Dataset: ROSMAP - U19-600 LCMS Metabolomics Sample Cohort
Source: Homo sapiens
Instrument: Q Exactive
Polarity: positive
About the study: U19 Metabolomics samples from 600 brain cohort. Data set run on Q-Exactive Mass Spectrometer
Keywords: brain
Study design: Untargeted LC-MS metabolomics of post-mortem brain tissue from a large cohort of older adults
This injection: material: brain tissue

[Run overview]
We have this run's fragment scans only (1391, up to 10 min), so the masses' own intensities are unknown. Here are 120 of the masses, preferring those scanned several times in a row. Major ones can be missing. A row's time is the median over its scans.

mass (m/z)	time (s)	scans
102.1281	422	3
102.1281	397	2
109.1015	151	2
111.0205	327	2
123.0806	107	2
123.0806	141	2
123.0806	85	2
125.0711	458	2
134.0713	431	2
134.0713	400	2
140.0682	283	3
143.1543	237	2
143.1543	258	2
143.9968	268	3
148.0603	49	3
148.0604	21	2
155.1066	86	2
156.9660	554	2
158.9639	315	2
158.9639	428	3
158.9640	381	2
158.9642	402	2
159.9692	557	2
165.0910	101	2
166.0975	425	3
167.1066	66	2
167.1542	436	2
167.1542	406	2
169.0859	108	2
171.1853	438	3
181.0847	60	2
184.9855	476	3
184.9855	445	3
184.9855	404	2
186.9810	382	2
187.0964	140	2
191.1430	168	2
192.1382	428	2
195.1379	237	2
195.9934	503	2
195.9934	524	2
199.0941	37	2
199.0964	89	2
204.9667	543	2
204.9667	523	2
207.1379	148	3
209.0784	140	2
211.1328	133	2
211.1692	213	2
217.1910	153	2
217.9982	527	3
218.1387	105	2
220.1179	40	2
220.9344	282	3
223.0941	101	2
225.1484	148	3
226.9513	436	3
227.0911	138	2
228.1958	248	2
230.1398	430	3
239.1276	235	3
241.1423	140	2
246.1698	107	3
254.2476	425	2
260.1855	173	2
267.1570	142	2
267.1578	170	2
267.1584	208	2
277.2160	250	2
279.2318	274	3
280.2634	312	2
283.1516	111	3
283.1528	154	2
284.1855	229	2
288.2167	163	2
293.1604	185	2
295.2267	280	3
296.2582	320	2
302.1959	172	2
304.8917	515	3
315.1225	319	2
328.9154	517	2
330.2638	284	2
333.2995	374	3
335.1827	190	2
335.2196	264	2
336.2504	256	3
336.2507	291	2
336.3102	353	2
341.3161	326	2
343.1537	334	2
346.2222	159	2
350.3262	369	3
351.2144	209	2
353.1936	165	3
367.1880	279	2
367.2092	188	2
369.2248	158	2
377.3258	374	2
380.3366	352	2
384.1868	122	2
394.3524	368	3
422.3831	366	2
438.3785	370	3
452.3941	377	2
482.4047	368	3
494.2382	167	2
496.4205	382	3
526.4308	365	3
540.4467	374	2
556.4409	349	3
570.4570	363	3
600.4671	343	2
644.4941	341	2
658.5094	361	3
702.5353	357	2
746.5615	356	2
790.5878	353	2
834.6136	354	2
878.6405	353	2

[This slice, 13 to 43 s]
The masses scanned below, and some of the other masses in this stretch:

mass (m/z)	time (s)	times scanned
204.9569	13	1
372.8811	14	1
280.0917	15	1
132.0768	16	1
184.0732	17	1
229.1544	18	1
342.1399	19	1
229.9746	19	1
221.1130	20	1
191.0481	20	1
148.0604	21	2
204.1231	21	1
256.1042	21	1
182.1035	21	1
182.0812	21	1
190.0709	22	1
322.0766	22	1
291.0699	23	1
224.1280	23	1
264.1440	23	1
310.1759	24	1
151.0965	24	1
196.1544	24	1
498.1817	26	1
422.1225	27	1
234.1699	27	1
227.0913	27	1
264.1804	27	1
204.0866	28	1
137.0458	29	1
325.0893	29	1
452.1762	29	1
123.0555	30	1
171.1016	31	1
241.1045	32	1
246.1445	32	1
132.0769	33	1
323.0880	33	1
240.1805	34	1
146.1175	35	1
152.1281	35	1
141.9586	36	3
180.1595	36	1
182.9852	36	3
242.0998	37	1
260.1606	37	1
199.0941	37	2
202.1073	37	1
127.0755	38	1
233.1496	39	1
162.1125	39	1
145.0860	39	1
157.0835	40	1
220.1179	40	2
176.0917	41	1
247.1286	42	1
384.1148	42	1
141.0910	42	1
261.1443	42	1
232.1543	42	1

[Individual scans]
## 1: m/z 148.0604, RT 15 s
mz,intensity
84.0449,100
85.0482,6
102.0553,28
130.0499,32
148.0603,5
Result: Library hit: glutamic acid; C5H9NO4; [M+H]+; NC(CCC(=O)O)C(=O)O. Class: Carboxylic acids and derivatives.
Fragment ions:
- m/z 84.0449 C4H6NO+ (CH2O2 + H2O lost)
- m/z 102.0553 C4H8NO2+ (CH2O2 lost)
- m/z 130.0499 C5H8NO3+ (H2O lost)
- m/z 148.0603 C5H10NO4+ (precursor)

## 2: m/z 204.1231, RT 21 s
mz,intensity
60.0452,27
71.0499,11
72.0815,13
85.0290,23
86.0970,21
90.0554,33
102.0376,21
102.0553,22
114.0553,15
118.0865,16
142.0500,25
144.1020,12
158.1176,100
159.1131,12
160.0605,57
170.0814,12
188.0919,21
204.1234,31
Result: Ion formula C9H18NO4+; adduct and structure open. Estimated probability 1.00. Class: Carboxylic acids and derivatives.
Fragment ions:
- m/z 60.0452 C2H6NO+
- m/z 71.0499 C4H7O+
- m/z 72.0815 C4H10N+
- m/z 85.0290 C4H5O2+
- m/z 86.0970 C5H12N+
- m/z 90.0554 C3H8NO2+
- m/z 102.0553 C4H8NO2+
- m/z 114.0553 C5H8NO2+ (C4H10O2 lost)
- m/z 118.0865 C5H12NO2+ (C4H6O2 lost)
- m/z 142.0500 C6H8NO3+
- m/z 144.1020 C7H14NO2+ (C2H4O2 lost)
- m/z 158.1176 C8H16NO2+ (CH2O2 lost)
- m/z 160.0605 C6H10NO4+ (C3H8 lost)
- m/z 170.0814 C8H12NO3+
- m/z 188.0919 C8H14NO4+ (CH4 lost)
- m/z 204.1234 C9H18NO4+ (precursor)

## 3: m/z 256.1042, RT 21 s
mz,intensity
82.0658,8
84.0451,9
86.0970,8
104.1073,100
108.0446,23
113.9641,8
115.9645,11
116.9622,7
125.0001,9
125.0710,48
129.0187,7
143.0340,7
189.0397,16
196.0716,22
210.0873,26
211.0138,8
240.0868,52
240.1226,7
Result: Fragments with one fitting formula: 125.0710 C6H9N2O+, 108.0446 C6H6NO+, 104.1073 C5H14NO+.

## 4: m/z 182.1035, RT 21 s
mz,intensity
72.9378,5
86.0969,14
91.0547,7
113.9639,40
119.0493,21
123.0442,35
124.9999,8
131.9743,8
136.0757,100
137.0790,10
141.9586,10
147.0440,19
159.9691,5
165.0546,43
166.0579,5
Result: Fragments with one fitting formula: 136.0757 C8H10NO+, 123.0442 C7H7O2+.

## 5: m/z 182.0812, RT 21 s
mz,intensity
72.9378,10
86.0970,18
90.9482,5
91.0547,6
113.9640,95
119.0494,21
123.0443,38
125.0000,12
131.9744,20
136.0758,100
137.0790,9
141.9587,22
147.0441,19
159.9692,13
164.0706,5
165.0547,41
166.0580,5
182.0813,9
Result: [M+H]+ of C9H11NO3: Tyrosine, NC(Cc1ccc(O)cc1)C(=O)O. Estimated probability 0.94. Class: Carboxylic acids and derivatives.
Fragment ions:
- m/z 91.0547 C7H7+ benzyl/tropylium
- m/z 119.0494 C8H7O+ (CH5NO2 lost)
- m/z 123.0443 C7H7O2+ (C2H5NO lost)
- m/z 136.0758 C8H10NO+ tyrosine immonium
- m/z 147.0441 C9H7O2+ (H2O + NH3 lost)
- m/z 164.0706 C9H10NO2+ (H2O lost)
- m/z 165.0547 C9H9O3+ (NH3 lost)
- m/z 182.0813 C9H12NO3+ (precursor)
Chance of each structure for C9H11NO3 [M+H]+:
- Tyrosine, NC(Cc1ccc(O)cc1)C(=O)O 94%
- none of these 6%

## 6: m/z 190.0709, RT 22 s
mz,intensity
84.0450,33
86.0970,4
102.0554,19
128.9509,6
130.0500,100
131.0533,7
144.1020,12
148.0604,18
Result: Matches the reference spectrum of N-acetyl-dl-glutamic acid. Formula C7H11NO5, ion [M+H]+, structure CC(=O)NC(CCC(=O)O)C(=O)O. (Organic acids and derivatives / Carboxylic acids and derivatives).
Fragment ions:
- m/z 84.0450 C4H6NO+
- m/z 102.0554 C4H8NO2+ (C3H4O3 lost)
- m/z 130.0500 C5H8NO3+ (C2H4O2 lost)
- m/z 148.0604 C5H10NO4+ (C2H2O lost)

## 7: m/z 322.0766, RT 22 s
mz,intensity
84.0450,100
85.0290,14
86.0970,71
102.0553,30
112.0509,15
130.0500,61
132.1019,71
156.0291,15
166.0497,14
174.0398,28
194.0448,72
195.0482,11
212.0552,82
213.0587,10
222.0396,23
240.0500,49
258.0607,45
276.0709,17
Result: C11H16NO10+; most likely C11H15NO10 as [M+H]+. No structure assigned. Estimated probability 1.00. Class: Carboxylic acids and derivatives.
Fragment ions:
- m/z 84.0450 C4H6NO+
- m/z 85.0290 C4H5O2+
- m/z 86.0970 C5H12N+
- m/z 102.0553 C4H8NO2+
- m/z 130.0500 C5H8NO3+
- m/z 156.0291 C6H6NO4+
- m/z 166.0497 C8H8NO3+
- m/z 174.0398 C6H8NO5+
- m/z 194.0448 C9H8NO4+
- m/z 212.0552 C9H10NO5+
- m/z 222.0396 C10H8NO5+
- m/z 240.0500 C10H10NO6+
- m/z 258.0607 C10H12NO7+ (CH2O2 + H2O lost)
Chance of each structure for C11H15NO10 [M+H]+:
- O=C(O)CCC(NC(=O)CC(O)(CC(=O)O)C(=O)O)C(=O)O 41%
- O=C(O)CCC(NC(=O)C(O)(CC(=O)O)CC(=O)O)C(=O)O 8%
- none of these 51%

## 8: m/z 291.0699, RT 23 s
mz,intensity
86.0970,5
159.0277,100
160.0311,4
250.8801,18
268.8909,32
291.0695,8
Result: Tentatively Inosine, O=c1nc[nH]c2c1ncn2C1OC(CO)C(O)C1O (C10H12N4O5, [M+Na]+). Estimated probability 0.59. Class: Purine nucleosides.
Fragment ions:
- m/z 159.0277 C5H4N4NaO+
- m/z 291.0695 C10H12N4NaO5+ (precursor)
Chance of each structure for C10H12N4O5 [M+Na]+:
- Inosine, O=c1nc[nH]c2c1ncn2C1OC(CO)C(O)C1O 59%
- O=C1N=CN=C2C1C=NN2C1OC(CO)C(O)C1O 4%
- none of these 37%

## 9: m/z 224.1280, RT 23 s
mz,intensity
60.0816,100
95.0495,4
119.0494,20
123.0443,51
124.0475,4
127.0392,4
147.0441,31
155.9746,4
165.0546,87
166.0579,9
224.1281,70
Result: Likely tyrosine betaine, C[N+](C)(C)C(Cc1ccc(O)cc1)C(=O)O (C12H18NO3, [M]+). Estimated probability 0.73. Class: Carboxylic acids and derivatives.
Fragment ions:
- m/z 60.0816 C3H10N+ protonated trimethylamine
- m/z 95.0495 C6H7O+
- m/z 119.0494 C8H7O+
- m/z 123.0443 C7H7O2+
- m/z 127.0392 C6H7O3+ (C6H11N lost)
- m/z 147.0441 C9H7O2+
- m/z 165.0546 C9H9O3+ (C3H9N lost)
- m/z 224.1281 C12H18NO3+ (precursor)
Chance of each structure for C12H18NO3 [M]+:
- tyrosine betaine, C[N+](C)(C)C(Cc1ccc(O)cc1)C(=O)O 73%
- none of these 27%

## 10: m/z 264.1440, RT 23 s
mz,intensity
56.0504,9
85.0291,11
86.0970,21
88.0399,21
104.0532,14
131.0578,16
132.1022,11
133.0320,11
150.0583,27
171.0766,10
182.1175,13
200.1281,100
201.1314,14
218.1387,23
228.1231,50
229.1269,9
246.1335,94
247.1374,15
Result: C11H22NO6+; most likely C11H21NO6 as [M+H]+. No structure assigned. Estimated probability 0.98. Class: Carboxylic acids and derivatives.
Fragment ions:
- m/z 56.0504 C3H6N+
- m/z 85.0291 C4H5O2+
- m/z 86.0970 C5H12N+
- m/z 88.0399 C3H6NO2+
- m/z 132.1022 C6H14NO2+
- m/z 182.1175 C10H16NO2+
- m/z 200.1281 C10H18NO3+ (CH2O2 + H2O lost)
- m/z 218.1387 C10H20NO4+ (CH2O2 lost)
- m/z 228.1231 C11H18NO4+ (2 H2O lost)
- m/z 246.1335 C11H20NO5+ (H2O lost)
Chance of each structure for C11H21NO6 [M+H]+:
- CC(C)CC(NCC(=O)C(O)C(O)CO)C(=O)O 14%
- none of these 86%

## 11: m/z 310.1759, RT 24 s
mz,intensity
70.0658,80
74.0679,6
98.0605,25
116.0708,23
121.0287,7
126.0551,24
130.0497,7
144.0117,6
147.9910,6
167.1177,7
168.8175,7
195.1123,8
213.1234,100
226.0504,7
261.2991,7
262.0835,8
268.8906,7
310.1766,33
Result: [M+H]+ of C15H23N3O4; probably Pro-Pro-Pro, O=C(O)C1CCCN1C(=O)C1CCCN1C(=O)C1CCCN1 or a near isomer. Estimated probability 0.77. Class: Polypeptides.
Fragment ions:
- m/z 70.0658 C4H8N+
- m/z 98.0605 C5H8NO+
- m/z 116.0708 C5H10NO2+
- m/z 121.0287 C7H5O2+
- m/z 126.0551 C6H8NO2+
- m/z 130.0497 C5H8NO3+
- m/z 167.1177 C9H15N2O+
- m/z 195.1123 C10H15N2O2+
- m/z 213.1234 C10H17N2O3+ (C5H7NO lost)
- m/z 310.1766 C15H24N3O4+ (precursor)

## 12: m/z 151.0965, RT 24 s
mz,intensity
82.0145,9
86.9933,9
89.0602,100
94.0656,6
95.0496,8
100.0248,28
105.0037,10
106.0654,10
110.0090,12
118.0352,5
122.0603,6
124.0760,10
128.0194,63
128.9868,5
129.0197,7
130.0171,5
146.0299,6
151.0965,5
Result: Likely Triethylene glycol, OCCOCCOCCO (C6H14O4, [M+H]+).

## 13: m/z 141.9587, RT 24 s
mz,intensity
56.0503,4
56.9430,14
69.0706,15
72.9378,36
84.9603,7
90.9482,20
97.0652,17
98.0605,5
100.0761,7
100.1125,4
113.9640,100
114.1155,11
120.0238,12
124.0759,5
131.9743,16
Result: Likely inorganic or metal-containing ion. Estimated probability 0.80.

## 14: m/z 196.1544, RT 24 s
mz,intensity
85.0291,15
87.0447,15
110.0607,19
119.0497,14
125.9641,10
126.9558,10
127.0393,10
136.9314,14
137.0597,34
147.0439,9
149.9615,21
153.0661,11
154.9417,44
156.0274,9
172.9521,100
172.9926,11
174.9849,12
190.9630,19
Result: Unassigned.

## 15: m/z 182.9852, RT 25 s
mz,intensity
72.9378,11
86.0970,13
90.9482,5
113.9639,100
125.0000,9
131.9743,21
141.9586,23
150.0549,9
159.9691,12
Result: Likely inorganic or metal-containing ion. Estimated probability 0.80.

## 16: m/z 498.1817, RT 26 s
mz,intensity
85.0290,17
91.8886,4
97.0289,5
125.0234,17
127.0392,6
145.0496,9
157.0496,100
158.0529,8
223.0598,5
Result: C19H32NO14+; most likely C19H28O14 as [M+NH4]+. No structure assigned. Estimated probability 0.98.
Fragment ions:
- m/z 85.0290 C4H5O2+
- m/z 97.0289 C5H5O2+
- m/z 125.0234 C6H5O3+
- m/z 127.0392 C6H7O3+
- m/z 145.0496 C6H9O4+
- m/z 157.0496 C7H9O4+
- m/z 223.0598 C11H11O5+
Chance of each structure for C19H28O14 [M+NH4]+:
- COc1cc(OC2OC(COC3OC(CO)C(O)C(O)C3O)C(O)C(O)C2O)cc(O)c1O (in silico) 9%
- COc1c(O)cc(OC2OC(COC3OC(CO)C(O)C(O)C3O)C(O)C(O)C2O)cc1O (in silico) 4%
- none of these 87%

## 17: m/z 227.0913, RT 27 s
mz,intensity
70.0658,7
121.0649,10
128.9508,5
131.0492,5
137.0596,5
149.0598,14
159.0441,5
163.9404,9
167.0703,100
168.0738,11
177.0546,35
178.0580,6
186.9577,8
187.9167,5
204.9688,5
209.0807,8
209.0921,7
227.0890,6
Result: C11H15O5+; most likely C11H14O5 as [M+H]+. No structure assigned. Estimated probability 0.94.
Fragment ions:
- m/z 121.0649 C8H9O+
- m/z 131.0492 C9H7O+
- m/z 137.0596 C8H9O2+ (C3H6O3 lost)
- m/z 149.0598 C9H9O2+ (C2H6O3 lost)
- m/z 159.0441 C10H7O2+
- m/z 167.0703 C9H11O3+ (C2H4O2 lost)
- m/z 177.0546 C10H9O3+
- m/z 209.0807 C11H13O4+ (H2O lost)

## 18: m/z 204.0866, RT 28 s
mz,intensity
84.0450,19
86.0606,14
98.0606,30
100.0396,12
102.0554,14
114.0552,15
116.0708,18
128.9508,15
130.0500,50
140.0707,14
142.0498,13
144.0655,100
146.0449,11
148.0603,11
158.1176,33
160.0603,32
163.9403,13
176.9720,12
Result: C8H14NO5+; most likely C8H13NO5 as [M+H]+. No structure assigned. Estimated probability 0.91. Class: Carboxylic acids and derivatives.
Fragment ions:
- m/z 84.0450 C4H6NO+
- m/z 86.0606 C4H8NO+
- m/z 98.0606 C5H8NO+
- m/z 100.0396 C4H6NO2+
- m/z 102.0554 C4H8NO2+
- m/z 114.0552 C5H8NO2+ (C3H6O3 lost)
- m/z 116.0708 C5H10NO2+ (C3H4O3 lost)
- m/z 130.0500 C5H8NO3+ (C3H6O2 lost)
- m/z 140.0707 C7H10NO2+ (CH2O2 + H2O lost)
- m/z 142.0498 C6H8NO3+ (C2H6O2 lost)
- m/z 144.0655 C6H10NO3+ (C2H4O2 lost)
- m/z 146.0449 C5H8NO4+ (C3H6O lost)
- m/z 148.0603 C5H10NO4+ (C3H4O lost)
- m/z 160.0603 C6H10NO4+ (C2H4O lost)
Chance of each structure for C8H13NO5 [M+H]+:
- 2-(3-hydroxyprop-2-enylamino)pentanedioic acid, O=C(O)CCC(NCC=CO)C(=O)O 8%
- N2-Acetyl-aminoadipate, CC(=O)NC(CCCC(=O)O)C(=O)O 4%
- 2-(2-oxopropylamino)pentanedioic acid, CC(=O)CNC(CCC(=O)O)C(=O)O 4%
- none of these 84%

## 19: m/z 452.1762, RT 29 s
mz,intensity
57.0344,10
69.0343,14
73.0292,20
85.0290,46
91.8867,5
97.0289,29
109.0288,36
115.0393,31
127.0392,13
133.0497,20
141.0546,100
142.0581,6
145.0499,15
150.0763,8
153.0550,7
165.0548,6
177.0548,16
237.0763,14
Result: C18H30NO12+; most likely C18H26O12 as [M+NH4]+. No structure assigned. Estimated probability 0.98. Class: Organooxygen compounds.
Fragment ions:
- m/z 57.0344 C3H5O+
- m/z 69.0343 C4H5O+
- m/z 73.0292 C3H5O2+
- m/z 85.0290 C4H5O2+
- m/z 97.0289 C5H5O2+
- m/z 109.0288 C6H5O2+
- m/z 115.0393 C5H7O3+
- m/z 127.0392 C6H7O3+
- m/z 133.0497 C5H9O4+
- m/z 141.0546 C7H9O3+
- m/z 145.0499 C6H9O4+
- m/z 150.0763 C5H12NO4+
- m/z 153.0550 C8H9O3+
- m/z 165.0548 C9H9O3+
- m/z 177.0548 C10H9O3+
- m/z 237.0763 C12H13O5+

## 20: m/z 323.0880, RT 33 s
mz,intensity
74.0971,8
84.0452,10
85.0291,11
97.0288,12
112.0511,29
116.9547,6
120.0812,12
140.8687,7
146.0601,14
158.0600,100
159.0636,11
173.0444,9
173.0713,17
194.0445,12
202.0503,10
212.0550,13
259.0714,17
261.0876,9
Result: Fragments with one fitting formula: 158.0600 C10H8NO+, 146.0601 C9H8NO+, 120.0812 C8H10N+, 112.0511 C4H6N3O+, 97.0288 C5H5O2+.

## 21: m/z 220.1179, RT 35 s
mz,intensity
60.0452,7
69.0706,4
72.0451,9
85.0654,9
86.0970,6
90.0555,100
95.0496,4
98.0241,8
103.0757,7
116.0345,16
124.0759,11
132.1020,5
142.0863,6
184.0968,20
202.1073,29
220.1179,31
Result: pantothenic acid, C9H17NO5, [M+H]+, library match (level 2). SMILES CC(C)(CO)C(O)C(=O)NCCC(=O)O. Compound class: Organic oxygen compounds > Organooxygen compounds.
Fragment ions:
- m/z 69.0706 C5H9+
- m/z 72.0451 C3H6NO+
- m/z 85.0654 C5H9O+
- m/z 86.0970 C5H12N+
- m/z 90.0555 C3H8NO2+
- m/z 95.0496 C6H7O+
- m/z 98.0241 C4H4NO2+
- m/z 103.0757 C5H11O2+
- m/z 116.0345 C4H6NO3+
- m/z 124.0759 C7H10NO+
- m/z 142.0863 C7H12NO2+ (C2H6O3 lost)
- m/z 184.0968 C9H14NO3+ (2 H2O lost)
- m/z 202.1073 C9H16NO4+ (H2O lost)
- m/z 220.1179 C9H18NO5+ (precursor)

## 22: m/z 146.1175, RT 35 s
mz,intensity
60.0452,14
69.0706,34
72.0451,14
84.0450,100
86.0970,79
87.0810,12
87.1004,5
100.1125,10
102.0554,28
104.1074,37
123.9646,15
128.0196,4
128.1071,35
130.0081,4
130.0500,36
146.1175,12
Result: Ion formula C7H16NO2+; adduct and structure open. Estimated probability 1.00.
Fragment ions:
- m/z 60.0452 C2H6NO+ (C5H10O lost)
- m/z 69.0706 C5H9+ (C2H7NO2 lost)
- m/z 72.0451 C3H6NO+ (C4H10O lost)
- m/z 84.0450 C4H6NO+
- m/z 86.0970 C5H12N+ (C2H4O2 lost)
- m/z 87.0810 C5H11O+ (C2H5NO lost)
- m/z 100.1125 C6H14N+ (CH2O2 lost)
- m/z 102.0554 C4H8NO2+ (C3H8 lost)
- m/z 104.1074 C5H14NO+ (C2H2O lost)
- m/z 128.1071 C7H14NO+ (H2O lost)
- m/z 146.1175 C7H16NO2+ (precursor)

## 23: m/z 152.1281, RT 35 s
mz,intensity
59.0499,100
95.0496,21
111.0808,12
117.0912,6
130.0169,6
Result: C6H18NO3+; most likely C6H14O3 as [M+NH4]+. No structure assigned. Estimated probability 0.97. Class: Organooxygen compounds.
Fragment ions:
- m/z 59.0499 C3H7O+
- m/z 117.0912 C6H13O2+ (H2O + NH3 lost)
Chance of each structure for C6H14O3 [M+NH4]+:
- poly(propylene glycol) macromolecule, CC(O)COC(C)CO 11%
- 1,1'-oxydi-2-propanol, CC(O)COCC(C)O 7%
- none of these 82%

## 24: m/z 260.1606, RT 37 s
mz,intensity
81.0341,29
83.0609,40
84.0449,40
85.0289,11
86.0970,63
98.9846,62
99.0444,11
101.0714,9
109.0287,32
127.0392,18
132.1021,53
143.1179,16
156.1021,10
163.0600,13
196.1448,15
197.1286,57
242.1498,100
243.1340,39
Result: C11H22N3O4+; most likely C11H21N3O4 as [M+H]+. No structure assigned. Estimated probability 0.94. Class: Carboxylic acids and derivatives.
Fragment ions:
- m/z 81.0341 C5H5O+
- m/z 83.0609 C4H7N2+
- m/z 84.0449 C4H6NO+
- m/z 85.0289 C4H5O2+
- m/z 86.0970 C5H12N+
- m/z 99.0444 C5H7O2+
- m/z 101.0714 C4H9N2O+
- m/z 109.0287 C6H5O2+
- m/z 127.0392 C6H7O3+
- m/z 132.1021 C6H14NO2+
- m/z 143.1179 C7H15N2O+
- m/z 156.1021 C8H14NO2+
- m/z 196.1448 C10H18N3O+ (CH2O2 + H2O lost)
- m/z 197.1286 C10H17N2O2+ (CH5NO2 lost)
- m/z 242.1498 C11H20N3O3+ (H2O lost)
- m/z 243.1340 C11H19N2O4+ (NH3 lost)
Chance of each structure for C11H21N3O4 [M+H]+:
- Gln-Ile, CCC(C)C(NC(=O)C(N)CCC(N)=O)C(=O)O 10%
- Gln-Leu, CC(C)CC(NC(=O)C(N)CCC(N)=O)C(=O)O 6%
- none of these 84%

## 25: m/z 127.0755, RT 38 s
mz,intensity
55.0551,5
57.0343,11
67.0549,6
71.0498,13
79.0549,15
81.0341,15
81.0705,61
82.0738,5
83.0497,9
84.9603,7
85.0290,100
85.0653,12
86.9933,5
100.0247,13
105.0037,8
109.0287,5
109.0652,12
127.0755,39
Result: Ion formula C7H11O2+; adduct and structure open. Estimated probability 1.00.
Fragment ions:
- m/z 55.0551 C4H7+ (C3H4O2 lost)
- m/z 57.0343 C3H5O+ (C4H6O lost)
- m/z 67.0549 C5H7+ (C2H4O2 lost)
- m/z 71.0498 C4H7O+ (C3H4O lost)
- m/z 79.0549 C6H7+ (CH4O2 lost)
- m/z 81.0341 C5H5O+ (C2H6O lost)
- m/z 81.0705 C6H9+ (CH2O2 lost)
- m/z 83.0497 C5H7O+ (C2H4O lost)
- m/z 85.0290 C4H5O2+ (C3H6 lost)
- m/z 85.0653 C5H9O+ (C2H2O lost)
- m/z 109.0652 C7H9O+ (H2O lost)
- m/z 127.0755 C7H11O2+ (precursor)

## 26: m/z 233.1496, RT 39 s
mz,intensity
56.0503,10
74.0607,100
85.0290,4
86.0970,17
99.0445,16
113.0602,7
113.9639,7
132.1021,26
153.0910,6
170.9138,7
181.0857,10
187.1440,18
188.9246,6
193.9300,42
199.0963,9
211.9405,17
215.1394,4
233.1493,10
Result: C10H21N2O4+; most likely C10H20N2O4 as [M+H]+. No structure assigned. Estimated probability 0.98. Class: Carboxylic acids and derivatives.
Fragment ions:
- m/z 56.0503 C3H6N+
- m/z 74.0607 C3H8NO+
- m/z 85.0290 C4H5O2+
- m/z 86.0970 C5H12N+
- m/z 99.0445 C5H7O2+
- m/z 113.0602 C6H9O2+
- m/z 132.1021 C6H14NO2+
- m/z 153.0910 C9H13O2+
- m/z 187.1440 C9H19N2O2+ (CH2O2 lost)
- m/z 215.1394 C10H19N2O3+ (H2O lost)
- m/z 233.1493 C10H21N2O4+ (precursor)
Chance of each structure for C10H20N2O4 [M+H]+:
- Threonylleucine, CC(C)CC(NC(=O)C(N)C(C)O)C(=O)O 18%
- Thr-Ile, CCC(C)C(NC(=O)C(N)C(C)O)C(=O)O 5%
- none of these 77%

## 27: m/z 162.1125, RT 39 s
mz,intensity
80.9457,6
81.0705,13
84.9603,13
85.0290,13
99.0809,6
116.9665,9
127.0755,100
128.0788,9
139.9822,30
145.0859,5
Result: C7H16NO3+; most likely C7H12O3 as [M+NH4]+. No structure assigned. Estimated probability 0.95.
Fragment ions:
- m/z 81.0705 C6H9+
- m/z 85.0290 C4H5O2+
- m/z 99.0809 C6H11O+ (CH5NO2 lost)
- m/z 127.0755 C7H11O2+ (H2O + NH3 lost)
- m/z 145.0859 C7H13O3+ (NH3 lost)

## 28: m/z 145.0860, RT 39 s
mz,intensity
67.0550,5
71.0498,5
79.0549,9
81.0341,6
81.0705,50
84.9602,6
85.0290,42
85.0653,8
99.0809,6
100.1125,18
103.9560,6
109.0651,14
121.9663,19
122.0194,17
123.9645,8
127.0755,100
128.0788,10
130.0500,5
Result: Appears at about the same time as scan 27, and the two masses fit one molecule, C7H12O3, as [M+NH4]+ there and [M+H]+ here. So this ion is probably C7H13O3+.
Fragment ions:
- m/z 67.0550 C5H7+ (C2H6O3 lost)
- m/z 71.0498 C4H7O+ (C3H6O2 lost)
- m/z 79.0549 C6H7+
- m/z 81.0341 C5H5O+
- m/z 81.0705 C6H9+ (CH2O2 + H2O lost)
- m/z 85.0290 C4H5O2+ (C3H8O lost)
- m/z 85.0653 C5H9O+ (C2H4O2 lost)
- m/z 99.0809 C6H11O+ (CH2O2 lost)
- m/z 109.0651 C7H9O+ (2 H2O lost)
- m/z 127.0755 C7H11O2+ (H2O lost)

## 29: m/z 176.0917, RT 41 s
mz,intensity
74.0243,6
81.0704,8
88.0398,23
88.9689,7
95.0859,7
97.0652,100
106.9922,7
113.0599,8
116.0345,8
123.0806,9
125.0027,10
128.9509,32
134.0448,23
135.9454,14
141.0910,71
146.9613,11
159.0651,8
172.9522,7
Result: Ion formula C7H14NO4+; adduct and structure open. Estimated probability 0.95.
Fragment ions:
- m/z 81.0704 C6H9+ (CH5NO4 lost)
- m/z 97.0652 C6H9O+ (CH5NO3 lost)
- m/z 113.0599 C6H9O2+ (CH5NO2 lost)
- m/z 159.0651 C7H11O4+ (NH3 lost)

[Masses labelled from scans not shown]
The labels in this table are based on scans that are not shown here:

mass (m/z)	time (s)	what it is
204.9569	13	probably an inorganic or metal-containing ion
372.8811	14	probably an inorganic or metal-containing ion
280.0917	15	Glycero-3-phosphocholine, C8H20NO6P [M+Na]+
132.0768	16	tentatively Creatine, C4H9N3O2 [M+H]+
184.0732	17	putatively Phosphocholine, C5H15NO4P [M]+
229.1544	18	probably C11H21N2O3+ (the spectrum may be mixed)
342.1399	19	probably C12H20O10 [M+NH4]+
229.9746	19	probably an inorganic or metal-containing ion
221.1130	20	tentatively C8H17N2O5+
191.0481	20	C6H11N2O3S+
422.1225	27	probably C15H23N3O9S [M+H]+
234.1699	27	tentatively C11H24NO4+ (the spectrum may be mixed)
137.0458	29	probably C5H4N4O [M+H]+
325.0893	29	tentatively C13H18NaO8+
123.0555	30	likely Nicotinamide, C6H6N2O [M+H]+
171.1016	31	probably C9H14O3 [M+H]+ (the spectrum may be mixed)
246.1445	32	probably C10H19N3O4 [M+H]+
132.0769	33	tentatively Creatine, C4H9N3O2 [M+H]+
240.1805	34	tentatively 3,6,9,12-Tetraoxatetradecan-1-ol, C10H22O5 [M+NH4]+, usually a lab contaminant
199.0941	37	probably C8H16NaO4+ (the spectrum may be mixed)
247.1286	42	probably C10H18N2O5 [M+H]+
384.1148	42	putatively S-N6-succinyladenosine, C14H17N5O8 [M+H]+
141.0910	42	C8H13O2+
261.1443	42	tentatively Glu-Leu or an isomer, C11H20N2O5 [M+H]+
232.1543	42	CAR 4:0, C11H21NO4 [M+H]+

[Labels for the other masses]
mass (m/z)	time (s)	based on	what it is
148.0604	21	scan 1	putatively glutamic acid, C5H9NO4 [M+H]+
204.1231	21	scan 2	C9H18NO4+
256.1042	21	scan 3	unknown
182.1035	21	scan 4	unknown
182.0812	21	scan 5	Tyrosine, C9H11NO3 [M+H]+
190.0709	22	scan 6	putatively N-acetyl-dl-glutamic acid, C7H11NO5 [M+H]+
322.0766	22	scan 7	probably C11H15NO10 [M+H]+
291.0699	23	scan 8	tentatively Inosine, C10H12N4O5 [M+Na]+
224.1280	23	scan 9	likely tyrosine betaine, C12H18NO3 [M]+
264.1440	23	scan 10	probably C11H21NO6 [M+H]+
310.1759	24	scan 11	likely Pro-Pro-Pro or an isomer, C15H23N3O4 [M+H]+
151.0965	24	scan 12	likely Triethylene glycol, C6H14O4 [M+H]+, usually a lab contaminant
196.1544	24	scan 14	unknown
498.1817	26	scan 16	probably C19H28O14 [M+NH4]+
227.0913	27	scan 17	probably C11H14O5 [M+H]+
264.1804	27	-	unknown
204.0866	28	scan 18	probably C8H13NO5 [M+H]+
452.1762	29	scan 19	probably C18H26O12 [M+NH4]+
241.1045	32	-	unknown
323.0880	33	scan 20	unknown
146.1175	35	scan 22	C7H16NO2+
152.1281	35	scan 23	probably C6H14O3 [M+NH4]+
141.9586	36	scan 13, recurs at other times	probably an inorganic or metal-containing ion (perhaps background, or a peak's tail)
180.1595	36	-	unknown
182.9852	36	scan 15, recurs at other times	probably an inorganic or metal-containing ion (perhaps background, or a peak's tail)
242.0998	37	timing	probably [M+Na]+ of the molecule that gives 220.1179 (putatively pantothenic acid)
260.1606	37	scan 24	probably C11H21N3O4 [M+H]+
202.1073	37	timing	probably [M+H-H2O]+ of the molecule that gives 220.1179 (putatively pantothenic acid)
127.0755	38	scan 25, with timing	probably [M+H-H2O]+ of the molecule that gives 145.0860 (C7H12O3)
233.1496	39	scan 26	probably C10H20N2O4 [M+H]+
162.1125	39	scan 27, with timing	probably [M+NH4]+ of the molecule that gives 145.0860 (C7H12O3)
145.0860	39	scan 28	probably C7H12O3 [M+H]+
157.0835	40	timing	probably [M+Na]+ of the molecule that gives 152.1281 (C6H14O3)
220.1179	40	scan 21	putatively pantothenic acid, C9H17NO5 [M+H]+
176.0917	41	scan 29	C7H14NO4+

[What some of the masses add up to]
- At 35 s, 2 masses probably come from one molecule, C6H14O3: 152.1281 [M+NH4]+ and 157.0835 [M+Na]+.
- At 39 s, 3 masses probably come from one molecule, C7H12O3: 145.0860 [M+H]+, 162.1125 [M+NH4]+ and 127.0755 [M+H-H2O]+.
- At 40 s, 3 masses probably come from one molecule, putatively pantothenic acid (C9H17NO5): 220.1179 [M+H]+, 242.0998 [M+Na]+ and 202.1073 [M+H-H2O]+.